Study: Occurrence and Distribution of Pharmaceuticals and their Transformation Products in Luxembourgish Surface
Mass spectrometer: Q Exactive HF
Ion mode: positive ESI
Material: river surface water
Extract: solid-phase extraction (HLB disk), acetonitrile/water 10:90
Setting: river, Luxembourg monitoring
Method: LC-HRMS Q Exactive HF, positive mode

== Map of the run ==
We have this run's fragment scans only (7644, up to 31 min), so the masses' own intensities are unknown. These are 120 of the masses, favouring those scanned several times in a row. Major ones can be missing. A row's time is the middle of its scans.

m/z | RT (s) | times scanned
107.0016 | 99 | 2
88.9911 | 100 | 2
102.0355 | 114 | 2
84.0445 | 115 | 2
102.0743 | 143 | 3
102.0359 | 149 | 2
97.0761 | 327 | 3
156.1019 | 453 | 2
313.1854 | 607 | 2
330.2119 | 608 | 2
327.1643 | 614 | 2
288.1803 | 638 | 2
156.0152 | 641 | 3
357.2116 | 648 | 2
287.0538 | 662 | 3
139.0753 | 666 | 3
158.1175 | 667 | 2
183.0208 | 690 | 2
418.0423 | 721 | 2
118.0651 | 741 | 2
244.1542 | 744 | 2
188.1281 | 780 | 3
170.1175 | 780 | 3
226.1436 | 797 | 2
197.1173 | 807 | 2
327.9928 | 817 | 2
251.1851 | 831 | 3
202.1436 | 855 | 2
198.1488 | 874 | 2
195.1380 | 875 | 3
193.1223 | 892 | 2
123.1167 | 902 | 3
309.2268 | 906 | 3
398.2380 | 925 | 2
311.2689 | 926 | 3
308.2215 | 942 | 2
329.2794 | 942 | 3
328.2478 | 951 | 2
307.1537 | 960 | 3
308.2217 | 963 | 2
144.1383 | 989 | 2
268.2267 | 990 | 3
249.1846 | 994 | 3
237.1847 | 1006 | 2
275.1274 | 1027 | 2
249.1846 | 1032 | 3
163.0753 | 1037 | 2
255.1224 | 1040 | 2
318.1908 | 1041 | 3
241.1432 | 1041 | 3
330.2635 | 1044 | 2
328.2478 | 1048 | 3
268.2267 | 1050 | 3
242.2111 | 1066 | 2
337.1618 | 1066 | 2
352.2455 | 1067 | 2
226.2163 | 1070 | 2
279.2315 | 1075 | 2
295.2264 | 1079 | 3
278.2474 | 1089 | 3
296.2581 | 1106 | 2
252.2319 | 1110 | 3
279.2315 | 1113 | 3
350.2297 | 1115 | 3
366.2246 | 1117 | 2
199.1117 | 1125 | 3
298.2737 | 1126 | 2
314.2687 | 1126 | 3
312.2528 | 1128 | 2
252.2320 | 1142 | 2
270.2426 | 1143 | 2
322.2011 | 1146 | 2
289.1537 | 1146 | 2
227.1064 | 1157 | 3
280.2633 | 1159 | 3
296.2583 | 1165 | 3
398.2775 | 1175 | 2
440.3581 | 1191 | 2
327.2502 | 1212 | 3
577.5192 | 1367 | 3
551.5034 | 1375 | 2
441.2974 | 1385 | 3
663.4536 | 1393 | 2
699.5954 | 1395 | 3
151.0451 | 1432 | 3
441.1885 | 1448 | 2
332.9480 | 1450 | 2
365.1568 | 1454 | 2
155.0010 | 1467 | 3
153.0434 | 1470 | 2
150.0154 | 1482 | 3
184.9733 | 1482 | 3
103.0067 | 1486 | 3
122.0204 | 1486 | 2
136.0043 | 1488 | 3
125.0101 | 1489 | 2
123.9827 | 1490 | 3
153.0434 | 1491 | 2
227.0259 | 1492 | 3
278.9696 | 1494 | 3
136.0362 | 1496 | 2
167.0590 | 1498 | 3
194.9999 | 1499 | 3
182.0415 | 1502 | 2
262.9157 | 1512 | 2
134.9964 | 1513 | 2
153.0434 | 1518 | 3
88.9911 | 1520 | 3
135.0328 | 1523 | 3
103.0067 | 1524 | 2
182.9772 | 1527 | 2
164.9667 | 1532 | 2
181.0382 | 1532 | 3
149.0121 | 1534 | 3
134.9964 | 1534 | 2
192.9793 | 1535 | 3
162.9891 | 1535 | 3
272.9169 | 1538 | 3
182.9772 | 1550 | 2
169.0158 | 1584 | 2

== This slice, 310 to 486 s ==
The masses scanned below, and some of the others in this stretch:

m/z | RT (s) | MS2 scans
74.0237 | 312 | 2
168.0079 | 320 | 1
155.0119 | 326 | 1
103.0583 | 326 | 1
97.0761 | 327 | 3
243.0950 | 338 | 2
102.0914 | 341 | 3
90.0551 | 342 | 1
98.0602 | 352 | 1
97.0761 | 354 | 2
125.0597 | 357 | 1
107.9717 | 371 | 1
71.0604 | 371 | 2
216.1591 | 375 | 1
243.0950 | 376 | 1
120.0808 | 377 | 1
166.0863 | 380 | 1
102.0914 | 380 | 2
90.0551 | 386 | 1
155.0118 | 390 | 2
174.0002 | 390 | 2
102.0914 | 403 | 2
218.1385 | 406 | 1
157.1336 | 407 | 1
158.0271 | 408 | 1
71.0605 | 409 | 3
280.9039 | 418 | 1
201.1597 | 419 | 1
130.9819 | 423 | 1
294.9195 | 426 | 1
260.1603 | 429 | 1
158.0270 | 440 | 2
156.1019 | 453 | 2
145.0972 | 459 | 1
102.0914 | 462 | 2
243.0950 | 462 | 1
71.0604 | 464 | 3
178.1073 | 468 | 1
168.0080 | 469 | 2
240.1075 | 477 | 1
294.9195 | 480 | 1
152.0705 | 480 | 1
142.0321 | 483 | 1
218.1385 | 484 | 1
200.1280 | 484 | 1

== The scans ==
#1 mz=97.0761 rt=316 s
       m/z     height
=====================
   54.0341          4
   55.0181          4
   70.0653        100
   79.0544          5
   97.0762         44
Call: Likely formula C5H8N2 ([M+H]+, ion C5H9N2+).
Assigned peaks: 54.0341 C3H4N+ (C2H5N lost); 70.0653 C4H8N+ (HCN lost); 97.0762 precursor
Candidates for C5H8N2 [M+H]+, with the chance of each: pyrrolidine-2-carbonitrile, N#CC1CCCN1: 30%; none of these: 70%

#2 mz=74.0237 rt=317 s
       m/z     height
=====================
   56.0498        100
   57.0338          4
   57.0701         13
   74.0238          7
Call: The ion is C2H4NO2+. May be an in-source fragment.

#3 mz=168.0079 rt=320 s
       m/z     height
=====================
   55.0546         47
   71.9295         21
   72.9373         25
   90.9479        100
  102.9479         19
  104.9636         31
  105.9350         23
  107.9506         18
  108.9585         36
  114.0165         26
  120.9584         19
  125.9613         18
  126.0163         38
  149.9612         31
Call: Reads as inorganic or metal-containing ion.

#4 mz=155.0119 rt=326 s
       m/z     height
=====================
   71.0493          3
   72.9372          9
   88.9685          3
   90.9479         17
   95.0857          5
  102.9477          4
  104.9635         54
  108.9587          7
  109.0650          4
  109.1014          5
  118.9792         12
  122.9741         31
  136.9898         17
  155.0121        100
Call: Likely iron adduct ion: FeCH11N2O3+.

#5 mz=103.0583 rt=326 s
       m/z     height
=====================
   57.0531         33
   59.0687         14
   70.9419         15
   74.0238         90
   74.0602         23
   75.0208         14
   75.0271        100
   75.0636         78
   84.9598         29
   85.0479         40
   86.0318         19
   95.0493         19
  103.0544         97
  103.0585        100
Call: The ion is C4H8NO2+. The selected precursor is its M+1 isotope peak.

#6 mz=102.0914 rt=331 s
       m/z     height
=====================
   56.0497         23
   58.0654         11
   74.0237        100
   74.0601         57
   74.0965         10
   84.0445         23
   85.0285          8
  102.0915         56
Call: The ion is C5H12NO+.

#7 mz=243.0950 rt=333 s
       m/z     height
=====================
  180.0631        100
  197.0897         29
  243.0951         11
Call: [M+H]+ of C8H13F3N2O3; best candidate, uncertain: N(6)-trifluoroacetyl-lysine, NC(CCCCNC(=O)C(F)(F)F)C(=O)O.
Assigned peaks: 180.0631 C7H9F3NO+ (CH5NO2 lost); 197.0897 C7H12F3N2O+ (CH2O2 lost); 243.0951 precursor
Candidates for C8H13F3N2O3 [M+H]+, with the chance of each: N(6)-trifluoroacetyl-lysine, NC(CCCCNC(=O)C(F)(F)F)C(=O)O: 64%; none of these: 36%

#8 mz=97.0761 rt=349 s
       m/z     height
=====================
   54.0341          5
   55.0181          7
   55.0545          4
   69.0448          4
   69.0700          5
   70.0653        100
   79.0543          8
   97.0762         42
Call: Likely formula C5H8N2 ([M+H]+, ion C5H9N2+).
Assigned peaks: 54.0341 C3H4N+ (C2H5N lost); 70.0653 C4H8N+ (HCN lost); 97.0762 precursor
Candidates for C5H8N2 [M+H]+, with the chance of each: pyrrolidine-2-carbonitrile, N#CC1CCCN1: 30%; none of these: 70%

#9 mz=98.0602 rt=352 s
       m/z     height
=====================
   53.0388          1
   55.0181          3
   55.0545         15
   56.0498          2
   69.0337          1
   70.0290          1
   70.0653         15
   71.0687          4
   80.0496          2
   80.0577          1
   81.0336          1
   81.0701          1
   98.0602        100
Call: The ion is C5H8NO+.
Assigned peaks: 53.0388 C4H5+ (CH3NO lost); 55.0181 C3H3O+ (C2H5N lost); 55.0545 C4H7+ (HNCO lost); 56.0498 C3H6N+ (C2H2O lost); 69.0337 C4H5O+ (CH3N lost); 70.0653 C4H8N+ (CO lost); 80.0496 C5H6N+ (H2O lost); 81.0336 C5H5O+ (NH3 lost); 98.0602 precursor

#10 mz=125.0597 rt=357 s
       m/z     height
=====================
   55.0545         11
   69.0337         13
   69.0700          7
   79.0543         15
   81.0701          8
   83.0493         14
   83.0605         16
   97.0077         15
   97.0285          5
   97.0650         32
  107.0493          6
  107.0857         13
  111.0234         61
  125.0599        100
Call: The ion is C7H9O2+.
Assigned peaks: 55.0545 C4H7+ (C3H2O2 lost); 69.0337 C4H5O+ (C3H4O lost); 69.0700 C5H9+ (C2O2 lost); 79.0543 C6H7+ (CH2O2 lost); 81.0701 C6H9+ (CO2 lost); 83.0493 C5H7O+ (C2H2O lost); 97.0285 C5H5O2+ (C2H4 lost); 97.0650 C6H9O+ (CO lost); 107.0493 C7H7O+ (H2O lost); 125.0599 precursor

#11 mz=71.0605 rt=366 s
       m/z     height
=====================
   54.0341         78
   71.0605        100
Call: Tentatively Aminopropionitrile, N#CCCN or a related isomer (C3H6N2, [M+H]+).
Assigned peaks: 54.0341 C3H4N+ (NH3 lost); 71.0605 precursor
Candidates for C3H6N2 [M+H]+, with the chance of each: Aminopropionitrile, N#CCCN: 47%; none of these: 53%

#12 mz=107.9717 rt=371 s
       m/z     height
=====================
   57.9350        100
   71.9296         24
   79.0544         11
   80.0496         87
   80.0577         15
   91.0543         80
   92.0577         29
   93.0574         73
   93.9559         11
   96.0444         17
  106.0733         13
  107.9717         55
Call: Likely nickel adduct ion: NiCH6O2+.

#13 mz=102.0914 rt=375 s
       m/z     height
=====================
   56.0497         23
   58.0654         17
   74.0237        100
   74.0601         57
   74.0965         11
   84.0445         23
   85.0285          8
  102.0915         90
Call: The ion is C5H12NO+.

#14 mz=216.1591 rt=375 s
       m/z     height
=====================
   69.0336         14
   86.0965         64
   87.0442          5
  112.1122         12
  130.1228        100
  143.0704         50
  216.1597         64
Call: Likely formula C11H21NO3 ([M+H]+, ion C11H22NO3+).
Assigned peaks: 69.0336 C4H5O+; 86.0965 C5H12N+; 87.0442 C4H7O2+; 112.1122 C7H14N+; 130.1228 C7H16NO+ (C4H6O2 lost); 143.0704 C7H11O3+ (C4H11N lost); 216.1597 precursor
Candidates for C11H21NO3 [M+H]+, with the chance of each: [3-(butylamino)-2-hydroxypropyl] 2-methylprop-2-enoate, C=C(C)C(=O)OCC(O)CNCCCC: 9%; [3-(diethylamino)-2-hydroxypropyl] 2-methylprop-2-enoate, C=C(C)C(=O)OCC(O)CN(CC)CC: 4%; none of these: 87%

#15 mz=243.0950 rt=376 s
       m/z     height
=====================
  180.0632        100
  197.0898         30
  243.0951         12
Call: [M+H]+ of C8H13F3N2O3; best candidate, uncertain: N(6)-trifluoroacetyl-lysine, NC(CCCCNC(=O)C(F)(F)F)C(=O)O. Likely class: Carboxylic acids and derivatives.
Assigned peaks: 180.0632 C7H9F3NO+ (CH5NO2 lost); 197.0898 C7H12F3N2O+ (CH2O2 lost); 243.0951 precursor
Candidates for C8H13F3N2O3 [M+H]+, with the chance of each: N(6)-trifluoroacetyl-lysine, NC(CCCCNC(=O)C(F)(F)F)C(=O)O: 64%; none of these: 36%

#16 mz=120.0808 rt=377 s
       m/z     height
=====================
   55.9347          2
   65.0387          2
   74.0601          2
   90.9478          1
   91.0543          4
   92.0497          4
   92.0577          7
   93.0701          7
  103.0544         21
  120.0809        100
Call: The ion is C8H10N+. May be an in-source fragment.
Assigned peaks: 65.0387 C5H5+ (C3H5N lost); 91.0543 C7H7+ (CH3N lost); 92.0497 C6H6N+ (C2H4 lost); 93.0701 C7H9+ (HCN lost); 103.0544 C8H7+ (NH3 lost); 120.0809 precursor

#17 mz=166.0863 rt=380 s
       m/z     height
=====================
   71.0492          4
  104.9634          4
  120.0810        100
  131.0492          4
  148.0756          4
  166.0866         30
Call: Likely Phenylalanine, NC(Cc1ccccc1)C(=O)O (C9H11NO2, [M+H]+).
Assigned peaks: 120.0810 C8H10N+ phenylalanine immonium; 148.0756 C9H10NO+ (H2O lost); 166.0866 precursor
Candidates for C9H11NO2 [M+H]+, with the chance of each: Phenylalanine, NC(Cc1ccccc1)C(=O)O: 90%; none of these: 10%

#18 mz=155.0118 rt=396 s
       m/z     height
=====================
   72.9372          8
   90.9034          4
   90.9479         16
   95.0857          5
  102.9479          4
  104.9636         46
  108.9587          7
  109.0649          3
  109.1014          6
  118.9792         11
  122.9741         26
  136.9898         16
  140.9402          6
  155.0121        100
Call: Likely iron adduct ion: FeCH11N2O3+.

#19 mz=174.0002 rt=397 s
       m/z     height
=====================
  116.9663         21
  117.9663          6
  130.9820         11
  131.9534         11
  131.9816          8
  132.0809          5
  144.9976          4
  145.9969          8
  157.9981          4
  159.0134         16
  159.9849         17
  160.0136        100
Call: Losses from the precursor: C3H6 to 131.9534.

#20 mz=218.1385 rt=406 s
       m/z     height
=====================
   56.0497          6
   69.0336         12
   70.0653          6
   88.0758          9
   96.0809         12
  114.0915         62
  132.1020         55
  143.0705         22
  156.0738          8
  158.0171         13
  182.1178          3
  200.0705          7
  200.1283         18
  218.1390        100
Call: The ion is C10H20NO4+.
Assigned peaks: 56.0497 C3H6N+; 69.0336 C4H5O+; 70.0653 C4H8N+; 88.0758 C4H10NO+; 96.0809 C6H10N+; 114.0915 C6H12NO+; 132.1020 C6H14NO2+ (C4H6O2 lost); 143.0705 C7H11O3+ (C3H9NO lost); 182.1178 C10H16NO2+ (2 H2O lost); 200.1283 C10H18NO3+ (H2O lost); 218.1390 precursor

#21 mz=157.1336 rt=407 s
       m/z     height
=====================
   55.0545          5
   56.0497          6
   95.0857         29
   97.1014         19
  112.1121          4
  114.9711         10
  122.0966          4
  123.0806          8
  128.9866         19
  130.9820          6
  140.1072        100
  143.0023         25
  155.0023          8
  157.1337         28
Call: Likely formula C8H16N2O ([M+H]+, ion C8H17N2O+).
Assigned peaks: 55.0545 C4H7+; 56.0497 C3H6N+; 95.0857 C7H11+ (CH6N2O lost); 97.1014 C7H13+ (CH4N2O lost); 122.0966 C8H12N+ (H2O + NH3 lost); 140.1072 C8H14NO+ (NH3 lost); 157.1337 precursor

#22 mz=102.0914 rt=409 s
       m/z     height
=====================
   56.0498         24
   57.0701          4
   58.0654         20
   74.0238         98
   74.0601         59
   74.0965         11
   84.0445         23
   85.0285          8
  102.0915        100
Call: The ion is C5H12NO+.

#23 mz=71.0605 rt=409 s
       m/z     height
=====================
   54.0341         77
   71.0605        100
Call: Tentatively Aminopropionitrile, N#CCCN or a related isomer (C3H6N2, [M+H]+). Likely class: Organonitrogen compounds.
Assigned peaks: 54.0341 C3H4N+ (NH3 lost); 71.0605 precursor
Candidates for C3H6N2 [M+H]+, with the chance of each: Aminopropionitrile, N#CCCN: 48%; none of these: 52%

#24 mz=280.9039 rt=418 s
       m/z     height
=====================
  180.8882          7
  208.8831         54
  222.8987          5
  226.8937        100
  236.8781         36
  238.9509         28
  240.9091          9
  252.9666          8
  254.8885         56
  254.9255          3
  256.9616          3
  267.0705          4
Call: Reads as inorganic or metal-containing ion.

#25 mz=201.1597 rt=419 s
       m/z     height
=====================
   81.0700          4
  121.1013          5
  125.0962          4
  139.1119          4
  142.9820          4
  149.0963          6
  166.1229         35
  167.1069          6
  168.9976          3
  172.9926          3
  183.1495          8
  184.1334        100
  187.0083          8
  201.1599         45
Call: The ion is C10H21N2O2+.
Assigned peaks: 121.1013 C9H13+; 166.1229 C10H16NO+ (H2O + NH3 lost); 183.1495 C10H19N2O+ (H2O lost); 184.1334 C10H18NO2+ (NH3 lost); 201.1599 precursor

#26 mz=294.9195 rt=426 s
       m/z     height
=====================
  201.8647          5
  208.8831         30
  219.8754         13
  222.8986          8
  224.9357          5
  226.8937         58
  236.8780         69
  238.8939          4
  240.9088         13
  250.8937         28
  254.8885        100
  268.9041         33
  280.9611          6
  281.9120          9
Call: Reads as inorganic or metal-containing ion.

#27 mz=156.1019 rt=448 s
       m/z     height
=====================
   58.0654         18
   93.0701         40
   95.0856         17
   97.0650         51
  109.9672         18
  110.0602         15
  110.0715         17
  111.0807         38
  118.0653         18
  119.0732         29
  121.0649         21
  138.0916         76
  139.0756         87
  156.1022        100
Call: The ion is C8H14NO2+.
Assigned peaks: 58.0654 C3H8N+ (C5H6O2 lost); 93.0701 C7H9+ (CH5NO2 lost); 95.0856 C7H11+ (CH3NO2 lost); 97.0650 C6H9O+ (C2H5NO lost); 110.0602 C6H8NO+ (C2H6O lost); 111.0807 C7H11O+ (CH3NO lost); 119.0732 C8H9N+•; 121.0649 C8H9O+ (H2O + NH3 lost); 138.0916 C8H12NO+ (H2O lost); 139.0756 C8H11O2+ (NH3 lost); 156.1022 precursor

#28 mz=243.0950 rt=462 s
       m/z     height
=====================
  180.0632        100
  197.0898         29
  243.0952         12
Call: [M+H]+ of C8H13F3N2O3; best candidate, uncertain: N(6)-trifluoroacetyl-lysine, NC(CCCCNC(=O)C(F)(F)F)C(=O)O.
Assigned peaks: 180.0632 C7H9F3NO+ (CH5NO2 lost); 197.0898 C7H12F3N2O+ (CH2O2 lost); 243.0952 precursor
Candidates for C8H13F3N2O3 [M+H]+, with the chance of each: N(6)-trifluoroacetyl-lysine, NC(CCCCNC(=O)C(F)(F)F)C(=O)O: 64%; none of these: 36%

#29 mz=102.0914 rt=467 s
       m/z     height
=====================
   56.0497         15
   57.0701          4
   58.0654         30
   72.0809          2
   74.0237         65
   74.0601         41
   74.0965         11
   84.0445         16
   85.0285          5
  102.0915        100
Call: The ion is C5H12NO+.
Assigned peaks: 56.0497 C3H6N+ (C2H6O lost); 57.0701 C4H9+ (CH3NO lost); 58.0654 C3H8N+ (C2H4O lost); 74.0601 C3H8NO+ (C2H4 lost); 74.0965 C4H12N+ (CO lost); 102.0915 precursor

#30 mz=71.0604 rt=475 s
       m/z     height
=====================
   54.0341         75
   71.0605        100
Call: Tentatively Aminopropionitrile, N#CCCN or a related isomer (C3H6N2, [M+H]+). Likely class: Organonitrogen compounds.
Assigned peaks: 54.0341 C3H4N+ (NH3 lost); 71.0605 precursor
Candidates for C3H6N2 [M+H]+, with the chance of each: Aminopropionitrile, N#CCCN: 48%; none of these: 52%

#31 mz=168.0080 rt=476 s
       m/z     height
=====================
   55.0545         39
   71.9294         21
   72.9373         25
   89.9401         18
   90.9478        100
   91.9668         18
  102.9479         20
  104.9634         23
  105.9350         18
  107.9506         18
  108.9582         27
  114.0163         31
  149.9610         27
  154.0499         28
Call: Reads as inorganic or metal-containing ion.

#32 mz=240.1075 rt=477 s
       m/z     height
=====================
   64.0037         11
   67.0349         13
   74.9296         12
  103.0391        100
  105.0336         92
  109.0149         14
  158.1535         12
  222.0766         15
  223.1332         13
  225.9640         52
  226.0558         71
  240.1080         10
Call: Tentative composition C8H18NO7+.
Assigned peaks: 103.0391 C4H7O3+; 105.0336 C7H5O+; 240.1080 precursor

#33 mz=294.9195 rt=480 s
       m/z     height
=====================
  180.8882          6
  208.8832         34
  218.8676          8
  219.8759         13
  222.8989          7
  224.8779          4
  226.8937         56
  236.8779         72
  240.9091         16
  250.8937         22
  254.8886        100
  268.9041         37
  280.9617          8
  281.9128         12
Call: Reads as inorganic or metal-containing ion.

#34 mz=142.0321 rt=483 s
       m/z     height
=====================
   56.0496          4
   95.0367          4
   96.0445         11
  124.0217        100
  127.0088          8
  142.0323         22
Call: The ion is C6H8NOS+.
Assigned peaks: 96.0445 C5H6NO+ (CH2S lost); 124.0217 C6H6NS+ (H2O lost); 142.0323 precursor

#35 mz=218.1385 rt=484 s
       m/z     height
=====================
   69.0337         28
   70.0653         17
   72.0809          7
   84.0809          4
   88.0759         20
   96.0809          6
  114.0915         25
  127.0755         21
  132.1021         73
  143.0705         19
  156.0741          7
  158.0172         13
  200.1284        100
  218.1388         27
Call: The ion is C10H20NO4+.
Assigned peaks: 69.0337 C4H5O+; 70.0653 C4H8N+; 72.0809 C4H10N+; 84.0809 C5H10N+; 88.0759 C4H10NO+; 96.0809 C6H10N+; 114.0915 C6H12NO+; 127.0755 C7H11O2+ (C3H9NO2 lost); 132.1021 C6H14NO2+ (C4H6O2 lost); 143.0705 C7H11O3+ (C3H9NO lost); 200.1284 C10H18NO3+ (H2O lost); 218.1388 precursor

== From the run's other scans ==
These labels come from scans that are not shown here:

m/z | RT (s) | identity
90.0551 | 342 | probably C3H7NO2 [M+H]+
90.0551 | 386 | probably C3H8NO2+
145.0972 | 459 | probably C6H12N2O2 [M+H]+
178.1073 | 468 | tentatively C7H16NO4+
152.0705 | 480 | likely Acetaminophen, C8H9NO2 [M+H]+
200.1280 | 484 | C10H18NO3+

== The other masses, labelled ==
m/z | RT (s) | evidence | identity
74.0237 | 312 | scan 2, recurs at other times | probably C2H4NO2+ (perhaps background, or a peak's tail)
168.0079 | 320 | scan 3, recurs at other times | probably an inorganic or metal-containing ion (perhaps background, or a peak's tail)
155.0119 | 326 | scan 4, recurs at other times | probably an iron adduct ion (perhaps background, or a peak's tail)
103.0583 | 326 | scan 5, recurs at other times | perhaps an isotope peak of C4H8NO2+ (perhaps background, or a peak's tail)
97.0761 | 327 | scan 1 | probably C5H8N2 [M+H]+
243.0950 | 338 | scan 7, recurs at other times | tentatively N(6)-trifluoroacetyl-lysine, C8H13F3N2O3 [M+H]+ (perhaps background, or a peak's tail)
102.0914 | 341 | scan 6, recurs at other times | probably C5H12NO+ (perhaps background, or a peak's tail)
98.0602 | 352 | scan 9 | C5H8NO+
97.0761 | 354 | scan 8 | probably C5H8N2 [M+H]+
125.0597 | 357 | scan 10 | C7H9O2+
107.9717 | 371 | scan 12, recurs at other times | probably a nickel adduct ion (perhaps background, or a peak's tail)
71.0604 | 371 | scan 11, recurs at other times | tentatively Aminopropionitrile or an isomer, C3H6N2 [M+H]+ (perhaps background, or a peak's tail)
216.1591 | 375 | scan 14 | probably C11H21NO3 [M+H]+
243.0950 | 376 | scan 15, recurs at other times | tentatively N(6)-trifluoroacetyl-lysine, C8H13F3N2O3 [M+H]+ (perhaps background, or a peak's tail)
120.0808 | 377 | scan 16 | C8H10N+
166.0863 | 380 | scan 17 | likely Phenylalanine, C9H11NO2 [M+H]+
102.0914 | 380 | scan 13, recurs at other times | probably C5H12NO+ (perhaps background, or a peak's tail)
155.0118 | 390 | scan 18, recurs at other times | probably an iron adduct ion (perhaps background, or a peak's tail)
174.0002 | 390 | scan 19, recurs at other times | unknown (perhaps background, or a peak's tail)
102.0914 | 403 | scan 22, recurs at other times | probably C5H12NO+ (perhaps background, or a peak's tail)
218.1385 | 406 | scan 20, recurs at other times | C10H20NO4+ (perhaps background, or a peak's tail)
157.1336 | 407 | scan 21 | probably C8H16N2O [M+H]+
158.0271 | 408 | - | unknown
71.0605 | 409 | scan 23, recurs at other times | tentatively Aminopropionitrile or an isomer, C3H6N2 [M+H]+ (perhaps background, or a peak's tail)
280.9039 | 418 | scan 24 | probably an inorganic or metal-containing ion
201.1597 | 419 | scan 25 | C10H21N2O2+
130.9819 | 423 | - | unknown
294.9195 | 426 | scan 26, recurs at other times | probably an inorganic or metal-containing ion (perhaps background, or a peak's tail)
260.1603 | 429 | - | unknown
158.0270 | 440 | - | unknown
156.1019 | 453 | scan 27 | C8H14NO2+
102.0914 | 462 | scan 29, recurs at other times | C5H12NO+ (perhaps background, or a peak's tail)
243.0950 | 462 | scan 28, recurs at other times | tentatively N(6)-trifluoroacetyl-lysine, C8H13F3N2O3 [M+H]+ (perhaps background, or a peak's tail)
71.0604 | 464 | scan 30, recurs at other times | tentatively Aminopropionitrile or an isomer, C3H6N2 [M+H]+ (perhaps background, or a peak's tail)
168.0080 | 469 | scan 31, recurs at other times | probably an inorganic or metal-containing ion (perhaps background, or a peak's tail)
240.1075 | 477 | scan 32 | tentatively C8H18NO7+
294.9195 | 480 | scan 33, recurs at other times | probably an inorganic or metal-containing ion (perhaps background, or a peak's tail)
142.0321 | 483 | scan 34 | C6H8NOS+
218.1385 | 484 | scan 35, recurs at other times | C10H20NO4+ (perhaps background, or a peak's tail)